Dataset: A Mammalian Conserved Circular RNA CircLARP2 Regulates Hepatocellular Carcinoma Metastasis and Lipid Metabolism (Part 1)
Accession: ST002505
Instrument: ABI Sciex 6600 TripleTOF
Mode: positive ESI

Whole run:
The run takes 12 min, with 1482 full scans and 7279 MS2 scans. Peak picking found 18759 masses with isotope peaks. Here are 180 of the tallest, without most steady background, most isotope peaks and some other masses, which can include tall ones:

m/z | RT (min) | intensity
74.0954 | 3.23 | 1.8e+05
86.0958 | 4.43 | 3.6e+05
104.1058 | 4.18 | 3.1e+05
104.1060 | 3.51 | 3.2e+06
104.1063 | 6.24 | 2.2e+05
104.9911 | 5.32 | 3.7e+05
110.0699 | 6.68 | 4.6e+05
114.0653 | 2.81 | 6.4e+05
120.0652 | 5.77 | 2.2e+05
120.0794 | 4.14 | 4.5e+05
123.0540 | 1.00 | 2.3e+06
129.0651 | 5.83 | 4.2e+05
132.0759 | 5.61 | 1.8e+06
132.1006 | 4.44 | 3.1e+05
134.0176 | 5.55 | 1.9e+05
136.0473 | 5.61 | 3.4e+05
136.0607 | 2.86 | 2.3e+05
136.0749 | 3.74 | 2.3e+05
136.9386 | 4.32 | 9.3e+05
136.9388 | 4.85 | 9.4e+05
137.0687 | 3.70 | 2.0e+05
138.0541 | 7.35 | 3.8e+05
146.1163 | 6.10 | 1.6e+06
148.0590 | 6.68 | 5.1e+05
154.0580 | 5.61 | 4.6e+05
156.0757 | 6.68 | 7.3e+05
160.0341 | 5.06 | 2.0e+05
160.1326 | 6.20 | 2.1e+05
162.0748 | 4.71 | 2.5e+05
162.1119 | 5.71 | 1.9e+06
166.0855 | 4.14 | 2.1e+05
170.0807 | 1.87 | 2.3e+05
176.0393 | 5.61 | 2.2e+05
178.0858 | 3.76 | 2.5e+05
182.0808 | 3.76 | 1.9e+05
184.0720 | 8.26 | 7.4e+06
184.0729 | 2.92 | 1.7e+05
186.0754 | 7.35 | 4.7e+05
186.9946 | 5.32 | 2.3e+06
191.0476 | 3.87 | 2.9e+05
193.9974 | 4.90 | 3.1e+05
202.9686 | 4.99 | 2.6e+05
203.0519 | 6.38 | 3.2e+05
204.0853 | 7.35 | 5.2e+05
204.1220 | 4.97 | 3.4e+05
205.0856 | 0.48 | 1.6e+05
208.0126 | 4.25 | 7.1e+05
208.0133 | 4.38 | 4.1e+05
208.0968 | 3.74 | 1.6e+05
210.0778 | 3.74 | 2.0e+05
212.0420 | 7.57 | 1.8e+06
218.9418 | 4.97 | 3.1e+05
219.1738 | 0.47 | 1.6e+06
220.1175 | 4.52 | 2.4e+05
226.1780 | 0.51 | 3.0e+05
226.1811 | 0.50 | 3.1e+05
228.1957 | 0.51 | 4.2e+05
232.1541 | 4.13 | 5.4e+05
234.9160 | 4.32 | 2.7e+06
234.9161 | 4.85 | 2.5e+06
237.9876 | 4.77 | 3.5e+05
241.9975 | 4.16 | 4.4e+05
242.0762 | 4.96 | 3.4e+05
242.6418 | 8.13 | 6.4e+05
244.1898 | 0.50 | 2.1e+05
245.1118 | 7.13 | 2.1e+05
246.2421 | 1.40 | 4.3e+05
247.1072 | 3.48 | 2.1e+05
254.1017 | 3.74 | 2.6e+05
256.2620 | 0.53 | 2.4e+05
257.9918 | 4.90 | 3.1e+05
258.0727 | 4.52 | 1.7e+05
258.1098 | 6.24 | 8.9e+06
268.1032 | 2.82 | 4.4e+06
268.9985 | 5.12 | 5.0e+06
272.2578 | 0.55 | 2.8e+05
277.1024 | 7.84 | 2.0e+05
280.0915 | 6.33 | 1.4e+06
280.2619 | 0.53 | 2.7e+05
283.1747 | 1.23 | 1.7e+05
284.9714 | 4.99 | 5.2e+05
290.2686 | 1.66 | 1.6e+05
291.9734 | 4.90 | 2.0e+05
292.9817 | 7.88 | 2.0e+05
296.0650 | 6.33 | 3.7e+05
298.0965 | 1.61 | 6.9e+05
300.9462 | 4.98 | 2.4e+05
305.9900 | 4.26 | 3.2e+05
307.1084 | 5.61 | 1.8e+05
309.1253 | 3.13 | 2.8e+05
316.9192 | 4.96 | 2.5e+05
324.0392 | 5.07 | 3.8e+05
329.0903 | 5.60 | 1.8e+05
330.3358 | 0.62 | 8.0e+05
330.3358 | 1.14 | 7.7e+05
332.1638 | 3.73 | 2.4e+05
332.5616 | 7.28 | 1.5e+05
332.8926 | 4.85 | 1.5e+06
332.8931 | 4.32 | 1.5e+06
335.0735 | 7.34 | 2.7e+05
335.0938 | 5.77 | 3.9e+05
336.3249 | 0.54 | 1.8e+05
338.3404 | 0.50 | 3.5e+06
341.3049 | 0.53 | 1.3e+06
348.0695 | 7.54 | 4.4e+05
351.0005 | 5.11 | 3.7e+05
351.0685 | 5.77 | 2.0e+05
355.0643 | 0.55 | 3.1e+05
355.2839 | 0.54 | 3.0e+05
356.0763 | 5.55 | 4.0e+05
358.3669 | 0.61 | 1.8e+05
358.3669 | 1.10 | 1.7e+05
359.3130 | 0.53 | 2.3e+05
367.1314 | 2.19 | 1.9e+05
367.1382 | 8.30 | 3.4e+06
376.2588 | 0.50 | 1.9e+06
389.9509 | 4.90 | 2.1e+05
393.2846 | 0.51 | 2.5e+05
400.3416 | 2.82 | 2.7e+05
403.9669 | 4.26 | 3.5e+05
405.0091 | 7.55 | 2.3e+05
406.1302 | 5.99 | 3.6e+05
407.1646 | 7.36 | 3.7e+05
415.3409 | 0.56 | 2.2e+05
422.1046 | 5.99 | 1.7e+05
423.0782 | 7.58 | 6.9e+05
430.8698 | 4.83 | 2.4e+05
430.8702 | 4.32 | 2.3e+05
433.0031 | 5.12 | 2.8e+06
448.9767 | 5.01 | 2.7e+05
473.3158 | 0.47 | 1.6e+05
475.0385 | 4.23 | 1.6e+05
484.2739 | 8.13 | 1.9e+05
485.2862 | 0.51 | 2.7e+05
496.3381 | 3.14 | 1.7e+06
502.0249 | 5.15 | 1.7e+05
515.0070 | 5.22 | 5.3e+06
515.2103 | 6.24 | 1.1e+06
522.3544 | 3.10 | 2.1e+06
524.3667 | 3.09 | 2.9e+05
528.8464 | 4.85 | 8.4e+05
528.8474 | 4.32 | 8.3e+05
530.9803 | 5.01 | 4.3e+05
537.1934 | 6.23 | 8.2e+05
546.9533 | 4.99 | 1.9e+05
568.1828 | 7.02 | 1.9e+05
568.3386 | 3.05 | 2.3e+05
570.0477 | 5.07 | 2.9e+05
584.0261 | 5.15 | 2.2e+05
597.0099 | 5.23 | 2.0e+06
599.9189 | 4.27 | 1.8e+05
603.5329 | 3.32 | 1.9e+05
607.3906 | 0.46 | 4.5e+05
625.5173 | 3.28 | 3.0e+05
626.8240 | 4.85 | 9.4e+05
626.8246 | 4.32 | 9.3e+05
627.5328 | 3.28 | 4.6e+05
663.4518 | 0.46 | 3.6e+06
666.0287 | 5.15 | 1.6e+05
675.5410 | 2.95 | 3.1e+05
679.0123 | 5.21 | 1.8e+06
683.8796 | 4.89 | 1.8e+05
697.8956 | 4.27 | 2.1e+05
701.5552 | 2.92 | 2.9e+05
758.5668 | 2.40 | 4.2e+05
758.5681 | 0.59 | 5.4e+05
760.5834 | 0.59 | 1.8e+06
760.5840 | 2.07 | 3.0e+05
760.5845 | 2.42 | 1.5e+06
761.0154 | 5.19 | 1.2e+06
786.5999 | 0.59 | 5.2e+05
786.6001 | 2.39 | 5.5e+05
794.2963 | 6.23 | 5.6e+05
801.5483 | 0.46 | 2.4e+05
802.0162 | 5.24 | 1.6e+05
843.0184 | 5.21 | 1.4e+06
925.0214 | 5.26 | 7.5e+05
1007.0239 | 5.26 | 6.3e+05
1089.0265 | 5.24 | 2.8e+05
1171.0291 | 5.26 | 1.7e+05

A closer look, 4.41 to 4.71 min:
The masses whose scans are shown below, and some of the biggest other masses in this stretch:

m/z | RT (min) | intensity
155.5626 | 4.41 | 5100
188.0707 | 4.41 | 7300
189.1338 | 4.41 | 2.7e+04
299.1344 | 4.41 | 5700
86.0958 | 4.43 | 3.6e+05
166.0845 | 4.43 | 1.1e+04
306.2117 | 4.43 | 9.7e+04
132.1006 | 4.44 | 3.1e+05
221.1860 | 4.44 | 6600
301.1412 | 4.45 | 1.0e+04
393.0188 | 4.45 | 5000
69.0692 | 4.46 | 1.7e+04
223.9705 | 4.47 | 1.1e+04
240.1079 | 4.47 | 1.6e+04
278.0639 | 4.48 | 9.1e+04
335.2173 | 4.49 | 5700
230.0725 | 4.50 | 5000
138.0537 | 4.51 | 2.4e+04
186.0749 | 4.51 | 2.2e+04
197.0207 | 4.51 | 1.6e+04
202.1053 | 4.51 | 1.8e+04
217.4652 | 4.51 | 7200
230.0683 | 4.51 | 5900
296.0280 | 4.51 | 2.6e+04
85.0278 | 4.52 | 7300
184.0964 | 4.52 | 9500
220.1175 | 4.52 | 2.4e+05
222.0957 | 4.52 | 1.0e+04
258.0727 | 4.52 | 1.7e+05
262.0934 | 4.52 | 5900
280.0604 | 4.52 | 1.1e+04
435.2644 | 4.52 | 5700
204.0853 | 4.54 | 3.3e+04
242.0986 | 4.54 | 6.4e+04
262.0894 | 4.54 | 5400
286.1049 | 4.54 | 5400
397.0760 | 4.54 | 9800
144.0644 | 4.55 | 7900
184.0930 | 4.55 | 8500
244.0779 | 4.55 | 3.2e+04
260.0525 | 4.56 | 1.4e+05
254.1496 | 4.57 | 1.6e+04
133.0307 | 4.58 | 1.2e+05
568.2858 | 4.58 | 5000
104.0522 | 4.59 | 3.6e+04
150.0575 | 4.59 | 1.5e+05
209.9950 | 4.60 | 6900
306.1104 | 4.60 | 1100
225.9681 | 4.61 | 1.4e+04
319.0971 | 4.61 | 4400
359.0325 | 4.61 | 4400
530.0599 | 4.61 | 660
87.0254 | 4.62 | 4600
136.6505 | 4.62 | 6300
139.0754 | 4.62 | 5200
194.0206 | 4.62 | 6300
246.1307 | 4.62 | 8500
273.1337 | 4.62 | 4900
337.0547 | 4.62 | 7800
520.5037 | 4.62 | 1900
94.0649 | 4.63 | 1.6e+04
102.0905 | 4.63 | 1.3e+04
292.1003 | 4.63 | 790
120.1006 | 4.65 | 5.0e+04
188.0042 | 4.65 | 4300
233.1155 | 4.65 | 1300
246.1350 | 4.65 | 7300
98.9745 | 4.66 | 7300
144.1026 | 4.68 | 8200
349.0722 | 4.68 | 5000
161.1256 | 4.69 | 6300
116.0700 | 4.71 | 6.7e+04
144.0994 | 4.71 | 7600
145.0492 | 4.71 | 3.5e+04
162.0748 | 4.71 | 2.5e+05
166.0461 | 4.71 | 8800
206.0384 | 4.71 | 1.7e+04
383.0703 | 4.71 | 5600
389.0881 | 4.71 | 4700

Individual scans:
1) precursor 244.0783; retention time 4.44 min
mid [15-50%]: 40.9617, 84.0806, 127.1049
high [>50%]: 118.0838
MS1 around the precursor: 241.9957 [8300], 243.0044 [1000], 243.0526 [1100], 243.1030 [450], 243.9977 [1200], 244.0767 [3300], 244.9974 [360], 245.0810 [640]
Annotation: Composition C8H15NNaO6+; not identified further. This ion alone may not settle the call.

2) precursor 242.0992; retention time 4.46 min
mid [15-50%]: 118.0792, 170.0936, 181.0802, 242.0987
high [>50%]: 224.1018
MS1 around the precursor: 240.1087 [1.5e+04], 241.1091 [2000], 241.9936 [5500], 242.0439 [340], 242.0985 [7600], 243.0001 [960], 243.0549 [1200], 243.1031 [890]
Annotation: Composition C9H17NNaO5+; not identified further. This ion alone may not settle the call. Some main peaks are unassigned, so the spectrum may be mixed.

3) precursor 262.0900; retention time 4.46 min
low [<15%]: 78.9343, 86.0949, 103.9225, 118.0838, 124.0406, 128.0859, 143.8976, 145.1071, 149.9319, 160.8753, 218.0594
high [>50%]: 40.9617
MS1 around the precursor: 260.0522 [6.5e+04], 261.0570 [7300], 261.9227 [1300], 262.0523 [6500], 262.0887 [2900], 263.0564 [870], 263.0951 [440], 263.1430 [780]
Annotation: Ion formula probably C9H13N5NaO3+. This ion alone may not settle the call. Some main peaks are unassigned, so the spectrum may be mixed. The spectrum may be mixed.

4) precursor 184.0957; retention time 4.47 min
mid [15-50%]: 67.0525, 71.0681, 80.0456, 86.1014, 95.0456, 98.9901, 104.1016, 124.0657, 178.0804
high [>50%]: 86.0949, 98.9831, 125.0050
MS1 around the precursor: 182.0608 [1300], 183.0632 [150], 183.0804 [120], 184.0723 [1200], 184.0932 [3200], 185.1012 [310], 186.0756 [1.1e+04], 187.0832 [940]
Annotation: Ion formula probably C9H14NO3+. This ion alone may not settle the call. Some main peaks are unassigned, so the spectrum may be mixed.

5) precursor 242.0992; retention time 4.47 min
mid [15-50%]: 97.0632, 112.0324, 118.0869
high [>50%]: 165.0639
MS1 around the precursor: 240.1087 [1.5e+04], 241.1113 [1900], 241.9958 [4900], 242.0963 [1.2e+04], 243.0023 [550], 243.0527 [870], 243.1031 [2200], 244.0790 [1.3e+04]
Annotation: Likely pantothenic acid, CC(C)(CO)C(O)C(=O)NCCC(=O)O or a close isomer (C9H17NO5, [M+Na]+). This ion alone may not settle the call.
Annotated peaks: 118.0869: C5H12NO2+ (C4H5NaO3 lost); 97.0632: C4H10NaO+ (C5H7NO4 lost)

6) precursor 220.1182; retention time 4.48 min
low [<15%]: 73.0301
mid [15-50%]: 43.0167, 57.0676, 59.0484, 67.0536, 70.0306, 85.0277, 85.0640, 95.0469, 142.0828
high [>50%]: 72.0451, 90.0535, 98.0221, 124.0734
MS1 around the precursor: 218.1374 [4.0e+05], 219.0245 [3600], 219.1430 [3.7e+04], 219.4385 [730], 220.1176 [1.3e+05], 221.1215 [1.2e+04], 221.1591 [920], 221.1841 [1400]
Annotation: Elutes with scan 5, and together they fit one molecule, C9H17NO5, as [M+Na]+ there and [M+H]+ here. Putatively pantothenic acid (C9H17NO5, [M+H]+): CC(C)(CO)C(O)C(=O)NCCC(=O)O.
Annotated peaks: 98.0221: C4H4NO2+; 90.0535: C3H8NO2+ (C6H10O3 lost); 85.0640: C5H9O+ (C4H9NO4 lost); 72.0451: C3H6NO+ (C6H12O4 lost); 67.0536: C5H7+ (C4H11NO5 lost); 59.0484: C3H7O+ (C6H11NO4 lost); 43.0167: C2H3O+ (C7H15NO4 lost)

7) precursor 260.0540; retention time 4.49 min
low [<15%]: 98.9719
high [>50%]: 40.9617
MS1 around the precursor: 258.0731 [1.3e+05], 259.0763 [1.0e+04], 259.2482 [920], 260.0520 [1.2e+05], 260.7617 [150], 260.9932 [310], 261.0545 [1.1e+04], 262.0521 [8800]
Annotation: Appears at about the same time as scan 1, and together they fit one molecule, C8H15NO6, as [M+Na]+ there and [M+K]+ here. The ion is then C8H15KNO6+.

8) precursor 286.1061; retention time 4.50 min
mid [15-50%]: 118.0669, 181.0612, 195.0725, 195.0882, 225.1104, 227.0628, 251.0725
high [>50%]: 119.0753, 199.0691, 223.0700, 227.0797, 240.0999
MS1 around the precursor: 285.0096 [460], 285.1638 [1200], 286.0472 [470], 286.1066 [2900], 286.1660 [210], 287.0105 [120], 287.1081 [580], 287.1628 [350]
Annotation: Ion formula probably C16H16NO4+. This scan alone may not settle the call. Some main peaks are unassigned, so the spectrum may be mixed.

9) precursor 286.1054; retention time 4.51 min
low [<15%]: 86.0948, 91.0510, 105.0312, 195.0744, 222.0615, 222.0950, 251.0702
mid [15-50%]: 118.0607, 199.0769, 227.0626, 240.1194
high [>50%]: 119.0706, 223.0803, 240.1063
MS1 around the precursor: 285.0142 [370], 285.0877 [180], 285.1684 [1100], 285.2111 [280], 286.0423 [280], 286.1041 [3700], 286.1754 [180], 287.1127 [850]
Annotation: Ion formula probably C16H16NO4+. This scan alone may not settle the call. Some main peaks are unassigned, so the spectrum may be mixed.

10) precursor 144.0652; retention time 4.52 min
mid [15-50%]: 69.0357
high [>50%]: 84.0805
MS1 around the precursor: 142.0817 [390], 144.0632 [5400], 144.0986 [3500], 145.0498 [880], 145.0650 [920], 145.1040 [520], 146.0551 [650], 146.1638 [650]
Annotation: Composition C6H10NO3+; not identified further. This scan alone may not settle the call.

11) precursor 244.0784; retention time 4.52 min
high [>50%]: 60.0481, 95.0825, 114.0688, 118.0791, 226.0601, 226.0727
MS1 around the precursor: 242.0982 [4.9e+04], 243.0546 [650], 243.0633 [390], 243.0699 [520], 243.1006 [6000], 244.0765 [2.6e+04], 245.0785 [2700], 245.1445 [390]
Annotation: Composition C8H15NNaO6+; not identified further. This ion alone may not settle the call. Some main peaks are unassigned, so the spectrum may be mixed.

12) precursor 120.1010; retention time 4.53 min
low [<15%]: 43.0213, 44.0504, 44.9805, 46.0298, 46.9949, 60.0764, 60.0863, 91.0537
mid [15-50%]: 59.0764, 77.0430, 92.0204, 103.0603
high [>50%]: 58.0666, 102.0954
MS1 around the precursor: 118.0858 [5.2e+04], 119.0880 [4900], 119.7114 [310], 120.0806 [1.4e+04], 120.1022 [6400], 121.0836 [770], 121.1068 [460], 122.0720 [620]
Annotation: Composition C5H14NO2+; not identified further. This scan alone may not settle the call. Some main peaks are unassigned, so the spectrum may be mixed. The spectrum may be mixed.

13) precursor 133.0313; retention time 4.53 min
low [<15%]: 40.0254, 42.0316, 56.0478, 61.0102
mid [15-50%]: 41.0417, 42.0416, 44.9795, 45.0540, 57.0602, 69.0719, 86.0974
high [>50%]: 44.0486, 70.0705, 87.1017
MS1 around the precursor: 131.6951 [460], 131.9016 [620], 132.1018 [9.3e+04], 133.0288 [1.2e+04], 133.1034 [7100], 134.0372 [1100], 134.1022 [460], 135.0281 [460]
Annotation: No confident formula. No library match.

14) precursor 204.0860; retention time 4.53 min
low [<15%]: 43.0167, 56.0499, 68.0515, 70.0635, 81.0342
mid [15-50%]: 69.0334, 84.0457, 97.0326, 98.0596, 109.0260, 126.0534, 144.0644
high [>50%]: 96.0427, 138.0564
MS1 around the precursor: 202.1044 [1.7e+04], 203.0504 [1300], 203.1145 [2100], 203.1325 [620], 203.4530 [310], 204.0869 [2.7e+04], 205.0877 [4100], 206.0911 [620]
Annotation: Composition C8H14NO5+; not identified further. This ion alone may not settle the call.

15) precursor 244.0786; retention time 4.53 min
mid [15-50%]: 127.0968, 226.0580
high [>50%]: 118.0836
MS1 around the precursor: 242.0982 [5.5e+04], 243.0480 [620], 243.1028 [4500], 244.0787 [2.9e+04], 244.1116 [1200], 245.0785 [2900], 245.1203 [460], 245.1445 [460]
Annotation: Composition C8H15NNaO6+; not identified further. This ion alone may not settle the call.

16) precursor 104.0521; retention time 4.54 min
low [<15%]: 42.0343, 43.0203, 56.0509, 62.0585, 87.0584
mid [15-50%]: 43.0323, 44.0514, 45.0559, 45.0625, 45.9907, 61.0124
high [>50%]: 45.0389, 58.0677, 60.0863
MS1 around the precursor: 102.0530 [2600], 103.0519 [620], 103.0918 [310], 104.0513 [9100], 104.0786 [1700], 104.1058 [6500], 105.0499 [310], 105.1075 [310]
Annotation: Composition C4H10NS+; not identified further. This scan alone may not settle the call. Some main peaks are unassigned, so the spectrum may be mixed.

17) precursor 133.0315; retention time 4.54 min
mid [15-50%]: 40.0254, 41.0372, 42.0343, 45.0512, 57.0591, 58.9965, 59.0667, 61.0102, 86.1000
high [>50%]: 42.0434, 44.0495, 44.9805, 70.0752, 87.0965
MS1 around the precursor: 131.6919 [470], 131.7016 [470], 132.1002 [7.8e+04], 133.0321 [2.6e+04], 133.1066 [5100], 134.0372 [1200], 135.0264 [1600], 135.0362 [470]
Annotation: Composition C5H9O2S+; not identified further. This scan alone may not settle the call. Some main peaks are unassigned, so the spectrum may be mixed.

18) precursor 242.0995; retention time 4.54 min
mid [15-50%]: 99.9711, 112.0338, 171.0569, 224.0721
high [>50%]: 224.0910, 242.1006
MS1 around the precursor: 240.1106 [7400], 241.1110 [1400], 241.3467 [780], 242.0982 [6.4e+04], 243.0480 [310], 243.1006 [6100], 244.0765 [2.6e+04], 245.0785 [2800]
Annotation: Ion formula probably C9H17NNaO5+.

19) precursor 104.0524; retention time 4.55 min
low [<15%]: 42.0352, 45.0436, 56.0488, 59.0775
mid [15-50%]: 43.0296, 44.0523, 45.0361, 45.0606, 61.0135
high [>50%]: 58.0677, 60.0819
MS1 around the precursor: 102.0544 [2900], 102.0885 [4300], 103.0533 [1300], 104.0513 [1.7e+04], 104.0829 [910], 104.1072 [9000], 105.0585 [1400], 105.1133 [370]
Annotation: Ion formula probably C4H10NS+. This spectrum alone may not be enough to confirm it. Some main peaks are unassigned, so the spectrum may be mixed.

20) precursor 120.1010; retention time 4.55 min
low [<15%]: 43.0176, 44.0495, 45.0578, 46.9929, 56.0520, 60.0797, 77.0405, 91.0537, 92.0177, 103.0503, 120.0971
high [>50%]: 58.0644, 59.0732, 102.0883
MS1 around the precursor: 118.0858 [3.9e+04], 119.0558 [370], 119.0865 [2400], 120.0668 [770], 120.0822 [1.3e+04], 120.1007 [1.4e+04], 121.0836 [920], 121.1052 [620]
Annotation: Composition C5H14NO2+; not identified further. Class: Organonitrogen compounds.
Possible structures for C5H13NO2 [M+H]+ (probability): 0.18 1-hydroxy-2-(trimethylazaniumyl)ethanolate, C[N+](C)(C)CC([O-])O; 0.82 other
Annotated peaks: 60.0797: C3H10N+ (C2H4O2 lost); 58.0644: C3H8N+ (C2H6O2 lost); 44.0495: C2H6N+ (C3H8O2 lost); 43.0176: C2H3O+

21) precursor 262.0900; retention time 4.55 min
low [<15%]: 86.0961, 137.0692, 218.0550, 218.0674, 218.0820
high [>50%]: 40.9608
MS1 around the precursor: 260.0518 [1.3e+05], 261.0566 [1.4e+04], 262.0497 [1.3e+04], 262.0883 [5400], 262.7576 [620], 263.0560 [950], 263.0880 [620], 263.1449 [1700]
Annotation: Ion formula probably C9H13N5NaO3+. This ion alone may not settle the call. Some main peaks are unassigned, so the spectrum may be mixed. The spectrum may be mixed.

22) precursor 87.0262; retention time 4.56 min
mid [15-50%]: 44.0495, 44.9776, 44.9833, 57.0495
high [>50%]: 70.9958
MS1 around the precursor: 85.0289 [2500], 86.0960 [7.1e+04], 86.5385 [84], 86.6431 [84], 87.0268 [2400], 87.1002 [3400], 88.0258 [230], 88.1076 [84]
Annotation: Ion formula probably C4H7S+. May be an in-source fragment. Some main peaks are unassigned, so the spectrum may be mixed. The spectrum may be mixed.

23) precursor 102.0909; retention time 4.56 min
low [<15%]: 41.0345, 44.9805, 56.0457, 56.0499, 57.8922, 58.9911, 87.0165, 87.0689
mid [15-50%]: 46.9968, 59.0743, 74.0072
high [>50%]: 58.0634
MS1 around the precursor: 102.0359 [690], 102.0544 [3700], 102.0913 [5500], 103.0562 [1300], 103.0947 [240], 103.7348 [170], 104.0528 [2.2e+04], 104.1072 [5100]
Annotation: Composition C5H12NO+; not identified further. This ion alone may not settle the call. Some main peaks are unassigned, so the spectrum may be mixed.

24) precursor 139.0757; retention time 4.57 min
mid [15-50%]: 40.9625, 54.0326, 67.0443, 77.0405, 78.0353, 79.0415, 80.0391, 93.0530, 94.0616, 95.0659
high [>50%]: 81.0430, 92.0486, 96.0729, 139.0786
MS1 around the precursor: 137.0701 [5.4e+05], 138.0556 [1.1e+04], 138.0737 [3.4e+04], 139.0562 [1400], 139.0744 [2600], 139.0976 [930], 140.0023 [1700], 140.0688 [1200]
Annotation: No confident formula. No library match. The spectrum may be mixed.

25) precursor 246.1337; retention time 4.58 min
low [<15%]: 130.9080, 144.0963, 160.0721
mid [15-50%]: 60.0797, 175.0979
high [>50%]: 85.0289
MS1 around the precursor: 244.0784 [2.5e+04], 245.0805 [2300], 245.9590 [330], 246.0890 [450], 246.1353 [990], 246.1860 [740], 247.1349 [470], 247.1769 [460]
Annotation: Small ions: 85.0289 C4H5O2+, 60.0797 C3H10N+. Commonly read as 85.0289 (the acylcarnitine marker), though other structures fit. No confident formula. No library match. The spectrum may be mixed.

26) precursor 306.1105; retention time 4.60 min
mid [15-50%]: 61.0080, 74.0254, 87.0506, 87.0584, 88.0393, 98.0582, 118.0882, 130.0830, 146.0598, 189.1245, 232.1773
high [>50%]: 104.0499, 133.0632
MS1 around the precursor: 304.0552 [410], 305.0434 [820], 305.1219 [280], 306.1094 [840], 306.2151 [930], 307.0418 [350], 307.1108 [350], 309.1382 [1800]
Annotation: Small ions: 104.0499 C7H6N+, 88.0393 C3H6NO2+. No confident formula. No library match. The spectrum may be mixed.

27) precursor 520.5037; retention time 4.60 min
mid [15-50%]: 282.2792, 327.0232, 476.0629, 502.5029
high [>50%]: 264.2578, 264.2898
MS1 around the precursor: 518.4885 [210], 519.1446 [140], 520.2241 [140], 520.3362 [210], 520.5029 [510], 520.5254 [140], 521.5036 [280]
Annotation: Composition C34H66NO2+; not identified further. This scan alone may not settle the call. Some main peaks are unassigned, so the spectrum may be mixed.

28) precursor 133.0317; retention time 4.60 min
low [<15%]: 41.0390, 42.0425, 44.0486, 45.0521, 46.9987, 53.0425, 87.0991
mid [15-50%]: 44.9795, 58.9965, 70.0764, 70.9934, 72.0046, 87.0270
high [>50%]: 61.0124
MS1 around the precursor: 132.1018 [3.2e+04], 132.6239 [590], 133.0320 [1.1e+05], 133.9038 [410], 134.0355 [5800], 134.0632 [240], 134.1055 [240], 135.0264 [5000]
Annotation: Composition C5H9O2S+; not identified further. This scan alone may not settle the call. Some main peaks are unassigned, so the spectrum may be mixed.

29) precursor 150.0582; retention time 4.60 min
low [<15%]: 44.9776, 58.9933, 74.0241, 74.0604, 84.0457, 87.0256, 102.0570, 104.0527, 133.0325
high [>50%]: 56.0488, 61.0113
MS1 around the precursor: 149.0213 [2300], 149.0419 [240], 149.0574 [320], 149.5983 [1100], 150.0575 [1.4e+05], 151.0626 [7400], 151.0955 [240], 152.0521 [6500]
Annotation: [M+H]+ of Methionine (C5H11NO2S); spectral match. CSCCC(N)C(=O)O A positional isomer or stereoisomer could give the same spectrum. Class: Organic acids and derivatives > Carboxylic acids and derivatives.
Annotated peaks: 133.0325: C5H9O2S+ (NH3 lost); 104.0527: C4H10NS+ (CH2O2 lost); 87.0256: C4H7S+ (CH5NO2 lost); 84.0457: C4H6NO+; 74.0604: C3H8NO+ (C2H4OS lost); 74.0241: C2H4NO2+ (C3H8S lost); 61.0113: C2H5S+ (C3H7NO2 lost); 56.0488: C3H6N+ (C2H6O2S lost)

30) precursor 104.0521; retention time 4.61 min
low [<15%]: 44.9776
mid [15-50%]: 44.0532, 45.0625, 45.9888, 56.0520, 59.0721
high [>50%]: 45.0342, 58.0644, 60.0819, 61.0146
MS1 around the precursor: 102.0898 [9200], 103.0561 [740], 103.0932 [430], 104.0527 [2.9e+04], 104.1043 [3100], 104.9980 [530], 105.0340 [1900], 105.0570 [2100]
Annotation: Ion formula probably C4H10NS+. This spectrum alone may not be enough to confirm it. Some main peaks are unassigned, so the spectrum may be mixed.

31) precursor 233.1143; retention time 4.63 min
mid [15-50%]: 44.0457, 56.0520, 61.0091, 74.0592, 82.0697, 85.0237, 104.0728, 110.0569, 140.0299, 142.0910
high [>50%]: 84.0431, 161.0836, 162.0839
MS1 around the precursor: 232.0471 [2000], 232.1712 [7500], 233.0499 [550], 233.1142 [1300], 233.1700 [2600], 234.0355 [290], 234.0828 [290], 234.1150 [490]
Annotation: Neutral losses: C5H7NO3 to 104.0728. Small ions: 74.0592 C3H8NO+. No confident formula. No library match. The spectrum may be mixed.

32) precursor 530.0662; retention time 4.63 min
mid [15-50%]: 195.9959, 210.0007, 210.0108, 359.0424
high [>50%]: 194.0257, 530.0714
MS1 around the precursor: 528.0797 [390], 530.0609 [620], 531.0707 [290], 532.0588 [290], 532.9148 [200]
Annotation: No confident formula. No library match.

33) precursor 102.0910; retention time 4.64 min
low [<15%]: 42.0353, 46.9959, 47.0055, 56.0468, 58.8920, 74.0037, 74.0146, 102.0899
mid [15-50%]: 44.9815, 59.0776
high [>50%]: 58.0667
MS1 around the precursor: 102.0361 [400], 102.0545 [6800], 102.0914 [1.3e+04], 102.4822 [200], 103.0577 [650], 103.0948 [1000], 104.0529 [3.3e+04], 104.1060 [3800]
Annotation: Composition C5H12NO+; not identified further. This ion alone may not settle the call. Some main peaks are unassigned, so the spectrum may be mixed.

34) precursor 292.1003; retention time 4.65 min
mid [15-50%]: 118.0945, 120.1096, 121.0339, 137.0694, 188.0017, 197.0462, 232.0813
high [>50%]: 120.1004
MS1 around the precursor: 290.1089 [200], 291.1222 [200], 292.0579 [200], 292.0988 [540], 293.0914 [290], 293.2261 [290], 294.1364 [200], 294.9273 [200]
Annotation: Neutral losses: C2H4O2 to 232.0813. Small ions: 120.1004 C5H14NO2+. No confident formula. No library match.

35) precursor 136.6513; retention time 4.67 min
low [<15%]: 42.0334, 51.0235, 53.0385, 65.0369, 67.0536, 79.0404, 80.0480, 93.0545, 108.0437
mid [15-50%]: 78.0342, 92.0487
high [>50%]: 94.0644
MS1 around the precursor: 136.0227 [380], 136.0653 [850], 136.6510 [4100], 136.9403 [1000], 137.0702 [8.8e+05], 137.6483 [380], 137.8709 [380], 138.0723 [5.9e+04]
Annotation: No confident formula. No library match. The spectrum may be mixed.

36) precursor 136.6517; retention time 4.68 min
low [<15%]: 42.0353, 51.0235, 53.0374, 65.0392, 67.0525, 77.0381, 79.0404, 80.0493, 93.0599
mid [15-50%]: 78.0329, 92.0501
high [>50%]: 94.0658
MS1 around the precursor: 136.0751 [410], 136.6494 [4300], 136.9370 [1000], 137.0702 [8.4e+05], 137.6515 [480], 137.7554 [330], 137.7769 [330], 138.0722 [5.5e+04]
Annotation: No confident formula. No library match. The spectrum may be mixed.

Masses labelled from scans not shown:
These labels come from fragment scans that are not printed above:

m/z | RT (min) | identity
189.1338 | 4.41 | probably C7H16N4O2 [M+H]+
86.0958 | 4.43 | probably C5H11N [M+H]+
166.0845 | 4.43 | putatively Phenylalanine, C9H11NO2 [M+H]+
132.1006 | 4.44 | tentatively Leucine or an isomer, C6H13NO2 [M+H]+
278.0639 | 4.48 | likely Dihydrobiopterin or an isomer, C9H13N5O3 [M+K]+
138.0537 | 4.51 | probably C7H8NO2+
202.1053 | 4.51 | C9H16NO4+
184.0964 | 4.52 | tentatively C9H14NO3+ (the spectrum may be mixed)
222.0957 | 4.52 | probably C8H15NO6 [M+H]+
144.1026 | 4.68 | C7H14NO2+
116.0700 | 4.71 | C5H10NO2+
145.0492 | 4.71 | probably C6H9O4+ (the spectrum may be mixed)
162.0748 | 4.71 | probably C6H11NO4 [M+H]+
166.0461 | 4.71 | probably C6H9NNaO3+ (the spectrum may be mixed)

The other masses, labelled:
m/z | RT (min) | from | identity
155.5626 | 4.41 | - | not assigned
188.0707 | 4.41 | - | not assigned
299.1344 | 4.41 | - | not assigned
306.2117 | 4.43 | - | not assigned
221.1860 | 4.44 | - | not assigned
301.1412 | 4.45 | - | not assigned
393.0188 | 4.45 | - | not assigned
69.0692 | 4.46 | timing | probably [M+H-NH3]+ of the molecule that gives 86.0958 (C5H11N)
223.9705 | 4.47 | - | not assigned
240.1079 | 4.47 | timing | probably [M+H]+ of the molecule that gives 278.0639 (likely Dihydrobiopterin or an isomer)
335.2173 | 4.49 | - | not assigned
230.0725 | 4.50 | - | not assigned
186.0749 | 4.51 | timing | probably [M+H-2H2O]+ of the molecule that gives 222.0957 (C8H15NO6)
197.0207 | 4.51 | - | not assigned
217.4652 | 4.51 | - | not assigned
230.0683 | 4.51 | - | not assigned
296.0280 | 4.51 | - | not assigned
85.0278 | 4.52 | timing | probably an in-source fragment of the molecule that gives 220.1175 (putatively pantothenic acid)
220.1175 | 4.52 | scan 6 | putatively pantothenic acid, C9H17NO5 [M+H]+
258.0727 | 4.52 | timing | probably [M+K]+ of the molecule that gives 220.1175 (putatively pantothenic acid)
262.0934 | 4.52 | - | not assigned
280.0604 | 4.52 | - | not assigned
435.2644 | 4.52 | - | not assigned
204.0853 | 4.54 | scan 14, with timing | probably [M+H-H2O]+ of the molecule that gives 222.0957 (C8H15NO6)
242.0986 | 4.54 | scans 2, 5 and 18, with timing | probably [M+Na]+ of the molecule that gives 220.1175 (putatively pantothenic acid)
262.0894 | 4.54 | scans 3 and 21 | tentatively C9H13N5NaO3+ (the spectrum may be mixed)
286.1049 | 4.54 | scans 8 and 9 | tentatively C16H16NO4+ (the spectrum may be mixed)
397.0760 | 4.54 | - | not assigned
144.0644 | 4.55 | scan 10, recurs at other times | probably C6H10NO3+ (perhaps background, or a peak's tail)
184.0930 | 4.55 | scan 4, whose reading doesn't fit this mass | not assigned
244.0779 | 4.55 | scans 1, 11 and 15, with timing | probably [M+Na]+ of the molecule that gives 222.0957 (C8H15NO6)
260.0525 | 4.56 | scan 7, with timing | probably [M+K]+ of the molecule that gives 222.0957 (C8H15NO6)
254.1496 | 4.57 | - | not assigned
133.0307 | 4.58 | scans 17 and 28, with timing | probably [M+H-NH3]+ of the molecule that gives 150.0575 (putatively Methionine)
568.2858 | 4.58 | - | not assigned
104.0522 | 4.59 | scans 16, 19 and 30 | probably C4H10NS+ (the spectrum may be mixed)
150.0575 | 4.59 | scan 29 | putatively Methionine, C5H11NO2S [M+H]+
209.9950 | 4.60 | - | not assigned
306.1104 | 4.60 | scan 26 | not assigned
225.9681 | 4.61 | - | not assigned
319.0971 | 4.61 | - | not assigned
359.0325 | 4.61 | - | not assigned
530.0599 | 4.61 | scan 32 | not assigned
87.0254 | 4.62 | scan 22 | tentatively C4H7S+ (the spectrum may be mixed)
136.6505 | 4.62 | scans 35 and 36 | not assigned
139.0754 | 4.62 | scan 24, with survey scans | probably an isotope peak of 137.0702
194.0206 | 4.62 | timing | probably [M+2Na-H]+ of the molecule that gives 150.0575 (putatively Methionine)
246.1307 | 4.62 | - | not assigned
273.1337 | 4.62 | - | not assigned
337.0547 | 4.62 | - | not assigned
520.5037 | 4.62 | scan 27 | probably C34H66NO2+ (the spectrum may be mixed)
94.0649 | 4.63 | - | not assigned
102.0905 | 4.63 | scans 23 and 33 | probably C5H12NO+ (the spectrum may be mixed)
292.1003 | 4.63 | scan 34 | not assigned
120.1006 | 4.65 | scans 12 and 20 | probably C5H14NO2+ (the spectrum may be mixed)
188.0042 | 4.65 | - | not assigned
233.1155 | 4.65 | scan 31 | not assigned
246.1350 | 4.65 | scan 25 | not assigned
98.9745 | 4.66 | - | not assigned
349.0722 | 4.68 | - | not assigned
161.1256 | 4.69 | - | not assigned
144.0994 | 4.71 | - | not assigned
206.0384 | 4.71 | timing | probably [M+2Na-H]+ of the molecule that gives 162.0748 (C6H11NO4)
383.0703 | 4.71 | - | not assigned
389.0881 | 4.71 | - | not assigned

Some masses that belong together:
- At 4.43 min, 2 masses probably come from one molecule, C5H11N: 86.0958 [M+H]+ and 69.0692 [M+H-NH3]+.
- At 4.48 min, 2 masses probably come from one molecule, likely Dihydrobiopterin or an isomer (C9H13N5O3): 278.0639 [M+K]+ and 240.1079 [M+H]+.
- At 4.52 min, 4 masses probably come from one molecule, putatively pantothenic acid (C9H17NO5): 220.1175 [M+H]+, 242.0986 [M+Na]+, 258.0727 [M+K]+ and 85.0278 fragment.
- At 4.52 min, 5 masses probably come from one molecule, C8H15NO6: 222.0957 [M+H]+, 244.0779 [M+Na]+, 260.0525 [M+K]+, 204.0853 [M+H-H2O]+ and 186.0749 [M+H-2H2O]+.
- At 4.59 min, 3 masses probably come from one molecule, putatively Methionine (C5H11NO2S): 150.0575 [M+H]+, 194.0206 [M+2Na-H]+ and 133.0307 [M+H-NH3]+.
- At 4.71 min, 2 masses probably come from one molecule, C6H11NO4: 162.0748 [M+H]+ and 206.0384 [M+2Na-H]+.